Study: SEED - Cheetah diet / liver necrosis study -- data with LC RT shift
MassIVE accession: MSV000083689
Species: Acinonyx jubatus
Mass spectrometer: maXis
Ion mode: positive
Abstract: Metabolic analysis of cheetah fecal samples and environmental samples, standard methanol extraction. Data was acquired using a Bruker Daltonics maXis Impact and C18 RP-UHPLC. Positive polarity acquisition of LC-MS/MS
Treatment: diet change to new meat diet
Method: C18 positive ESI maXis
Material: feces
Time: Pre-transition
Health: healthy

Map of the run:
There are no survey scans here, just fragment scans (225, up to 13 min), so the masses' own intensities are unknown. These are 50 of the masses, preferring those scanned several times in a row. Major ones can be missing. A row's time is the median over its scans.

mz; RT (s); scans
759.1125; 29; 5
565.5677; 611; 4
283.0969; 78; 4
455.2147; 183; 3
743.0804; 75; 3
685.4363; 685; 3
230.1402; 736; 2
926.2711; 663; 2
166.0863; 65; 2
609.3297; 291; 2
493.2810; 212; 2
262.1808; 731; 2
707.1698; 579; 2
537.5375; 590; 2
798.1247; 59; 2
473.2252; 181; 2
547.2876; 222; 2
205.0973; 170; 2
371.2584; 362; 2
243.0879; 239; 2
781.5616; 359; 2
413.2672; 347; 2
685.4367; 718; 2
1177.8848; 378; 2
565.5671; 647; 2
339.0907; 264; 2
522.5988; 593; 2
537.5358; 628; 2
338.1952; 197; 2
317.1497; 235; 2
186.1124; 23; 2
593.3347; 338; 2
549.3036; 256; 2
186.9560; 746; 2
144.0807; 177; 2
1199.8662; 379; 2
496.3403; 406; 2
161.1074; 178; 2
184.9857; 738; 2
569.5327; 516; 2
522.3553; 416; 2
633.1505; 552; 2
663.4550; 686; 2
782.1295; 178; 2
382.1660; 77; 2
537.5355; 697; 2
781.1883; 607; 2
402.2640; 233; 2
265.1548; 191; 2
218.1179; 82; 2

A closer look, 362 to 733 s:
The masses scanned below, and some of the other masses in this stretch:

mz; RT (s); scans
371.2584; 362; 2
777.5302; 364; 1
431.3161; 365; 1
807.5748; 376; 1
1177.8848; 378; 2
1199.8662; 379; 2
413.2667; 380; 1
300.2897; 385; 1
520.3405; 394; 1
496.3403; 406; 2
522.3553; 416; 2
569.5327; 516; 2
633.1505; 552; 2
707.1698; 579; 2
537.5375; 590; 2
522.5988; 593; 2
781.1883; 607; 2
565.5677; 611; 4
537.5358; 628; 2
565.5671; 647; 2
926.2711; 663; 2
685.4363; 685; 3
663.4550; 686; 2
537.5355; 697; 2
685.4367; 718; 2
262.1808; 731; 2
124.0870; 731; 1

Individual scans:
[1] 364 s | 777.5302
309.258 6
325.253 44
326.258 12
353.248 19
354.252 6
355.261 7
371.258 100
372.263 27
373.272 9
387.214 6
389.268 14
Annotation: The ion is C48H73O8+.
Peaks:
  309.258: C23H33+
  325.253: C23H33O+
  353.248: C24H33O2+
  371.258: C24H35O3+
  389.268: C24H37O4+

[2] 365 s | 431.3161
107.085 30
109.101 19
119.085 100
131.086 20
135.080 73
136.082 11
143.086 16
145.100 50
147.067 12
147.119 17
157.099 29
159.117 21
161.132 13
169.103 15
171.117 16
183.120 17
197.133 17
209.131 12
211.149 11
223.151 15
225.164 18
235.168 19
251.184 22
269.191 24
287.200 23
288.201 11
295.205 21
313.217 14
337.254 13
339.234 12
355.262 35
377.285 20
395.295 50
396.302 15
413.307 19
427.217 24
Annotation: The ion is C27H43O4+.
Possible structures for C27H42O4 [M+H]+ (probability):
  0.06 CC=C1C(=O)C2(C)C(CCC3(C)C(C(C)CCC(=O)O)CCC32)C2(C)CCC(O)CC12
  0.03 CC=C1C(=O)C2C(CCC3(C)C(C(C)CCC(=O)OC)CCC23)C2(C)CCC(O)CC12
  0.03 1,25-Dihydroxy-23-oxo-vitamin D3, C=C1C(=CC=C2CCCC3(C)C2CCC3C(C)CC(=O)CC(C)(C)O)CC(O)CC1O
  0.88 other
Peaks:
  107.085: C8H11+
  109.101: C8H13+
  119.085: C9H11+
  131.086: C10H11+
  135.080: C9H11O+
  143.086: C11H11+
  145.100: C11H13+
  159.117: C12H15+
  161.132: C12H17+
  171.117: C13H15+
  197.133: C15H17+
  225.164: C17H21+
  287.200: C19H27O2+
  377.285: C27H37O+ loss of 3 H2O
  395.295: C27H39O2+ loss of 2 H2O
  396.302: C27H40O2+•

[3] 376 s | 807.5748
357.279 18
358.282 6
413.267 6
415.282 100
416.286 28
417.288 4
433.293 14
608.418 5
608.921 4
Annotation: The ion is C48H80NaO8+.
Peaks:
  357.279: C24H37O2+
  413.267: C24H38NaO4+
  415.282: C24H40NaO4+
  433.293: C24H42NaO5+

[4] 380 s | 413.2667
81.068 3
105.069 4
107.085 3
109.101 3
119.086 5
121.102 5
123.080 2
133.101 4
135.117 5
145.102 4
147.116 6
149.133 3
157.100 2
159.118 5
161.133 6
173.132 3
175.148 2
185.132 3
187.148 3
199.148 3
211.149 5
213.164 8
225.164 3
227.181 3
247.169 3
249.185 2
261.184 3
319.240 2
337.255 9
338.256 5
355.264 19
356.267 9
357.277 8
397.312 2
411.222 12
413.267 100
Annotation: The ion is C24H38NaO4+. May be an in-source fragment.
Peaks:
  105.069: C8H9+
  107.085: C8H11+
  109.101: C8H13+
  119.086: C9H11+
  121.102: C9H13+
  123.080: C8H11O+
  133.101: C10H13+
  135.117: C10H15+
  147.116: C11H15+
  149.133: C11H17+
  159.118: C12H15+
  161.133: C12H17+
  173.132: C13H17+
  175.148: C13H19+
  185.132: C14H17+
  187.148: C14H19+
  199.148: C15H19+
  211.149: C16H19+
  213.164: C16H21+
  225.164: C17H21+
  247.169: C16H23O2+
  249.185: C16H25O2+
  261.184: C17H25O2+
  355.264: C24H35O2+
  357.277: C22H38NaO2+ loss of C2O2
  413.267: C24H38NaO4+ precursor

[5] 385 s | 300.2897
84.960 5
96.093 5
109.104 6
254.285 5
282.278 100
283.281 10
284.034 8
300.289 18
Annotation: Likely formula C18H37NO2 ([M+H]+, ion C18H38NO2+).
Peaks:
  254.285: C17H36N+ loss of CH2O2
  282.278: C18H36NO+ loss of H2O
  300.289: C18H38NO2+ precursor

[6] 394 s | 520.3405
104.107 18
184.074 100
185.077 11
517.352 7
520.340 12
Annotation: [M+H]+ of LPC 18:2, C26H50NO7P (rule-based lipid annotation).
Peaks:
  104.107: C5H14NO+
  184.074: C5H15NO4P+
  520.340: C26H51NO7P+ precursor

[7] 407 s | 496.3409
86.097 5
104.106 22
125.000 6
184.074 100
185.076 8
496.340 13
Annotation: LPC 16:0, C24H50NO7P, [M+H]+; lysophosphatidylcholine by its class-specific fragments.
Peaks:
  86.097: C5H12N+
  104.106: C5H14NO+
  125.000: C2H6O4P+
  184.074: C5H15NO4P+
  496.340: C24H51NO7P+ precursor

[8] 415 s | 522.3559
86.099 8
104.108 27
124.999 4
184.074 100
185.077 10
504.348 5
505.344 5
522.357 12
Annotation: [M+H]+ of LPC 18:1, C26H52NO7P (rule-based lipid annotation). The chain is known only by its carbons and double bonds.
Peaks:
  104.108: C5H14NO+
  184.074: C5H15NO4P+
  522.357: C26H53NO7P+ precursor

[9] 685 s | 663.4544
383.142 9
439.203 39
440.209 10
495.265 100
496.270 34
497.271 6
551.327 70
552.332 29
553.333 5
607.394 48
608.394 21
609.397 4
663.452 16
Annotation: Putatively Tris(2,4-di-tert-butylphenyl)phosphate (C42H63O4P, [M+H]+): CC(C)(C)c1ccc(OP(=O)(Oc2ccc(C(C)(C)C)cc2C(C)(C)C)Oc2ccc(C(C)(C)C)cc2C(C)(C)C)c(C(C)(C)C)c1.
Peaks:
  439.203: C26H32O4P+
  495.265: C30H40O4P+
  551.327: C34H48O4P+
  663.452: C42H64O4P+ precursor

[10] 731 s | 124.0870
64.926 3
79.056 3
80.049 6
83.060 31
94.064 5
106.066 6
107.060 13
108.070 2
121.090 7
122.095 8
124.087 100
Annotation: The ion is C6H10N3+.
Peaks:
  80.049: C5H6N+ loss of CH4N2
  83.060: C4H7N2+ loss of C2H3N
  107.060: C6H7N2+ loss of NH3
  124.087: C6H10N3+ precursor

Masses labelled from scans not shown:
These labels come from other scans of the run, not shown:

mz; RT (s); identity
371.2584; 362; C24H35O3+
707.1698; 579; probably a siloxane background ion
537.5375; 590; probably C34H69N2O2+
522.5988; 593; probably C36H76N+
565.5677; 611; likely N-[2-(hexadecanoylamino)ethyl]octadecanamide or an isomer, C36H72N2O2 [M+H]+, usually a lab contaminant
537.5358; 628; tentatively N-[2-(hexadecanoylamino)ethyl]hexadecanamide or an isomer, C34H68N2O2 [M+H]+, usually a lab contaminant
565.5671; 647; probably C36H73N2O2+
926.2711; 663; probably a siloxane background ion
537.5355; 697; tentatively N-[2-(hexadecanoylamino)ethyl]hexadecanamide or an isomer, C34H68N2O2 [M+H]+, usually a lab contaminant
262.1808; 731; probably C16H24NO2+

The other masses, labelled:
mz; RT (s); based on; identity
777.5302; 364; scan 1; C48H73O8+
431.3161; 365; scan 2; C27H43O4+
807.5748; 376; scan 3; C48H80NaO8+
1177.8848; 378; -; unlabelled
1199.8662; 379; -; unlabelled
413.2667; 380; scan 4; C24H38NaO4+
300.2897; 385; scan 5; probably C18H37NO2 [M+H]+
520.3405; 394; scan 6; LPC 18:2, C26H50NO7P [M+H]+
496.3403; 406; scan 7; LPC 16:0, C24H50NO7P [M+H]+
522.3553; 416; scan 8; LPC 18:1, C26H52NO7P [M+H]+
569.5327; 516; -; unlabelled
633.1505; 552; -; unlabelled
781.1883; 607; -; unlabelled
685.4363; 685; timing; probably [M+Na]+ of the molecule that gives 663.4550 (putatively Tris(2,4-di-tert-butylphenyl)phosphate), usually a lab contaminant
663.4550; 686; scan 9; putatively Tris(2,4-di-tert-butylphenyl)phosphate, C42H63O4P [M+H]+, usually a lab contaminant
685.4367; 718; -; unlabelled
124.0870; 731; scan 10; C6H10N3+

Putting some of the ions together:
- At 686 s, 2 masses probably come from one molecule, putatively Tris(2,4-di-tert-butylphenyl)phosphate (C42H63O4P), usually a lab contaminant: 663.4550 [M+H]+ and 685.4363 [M+Na]+.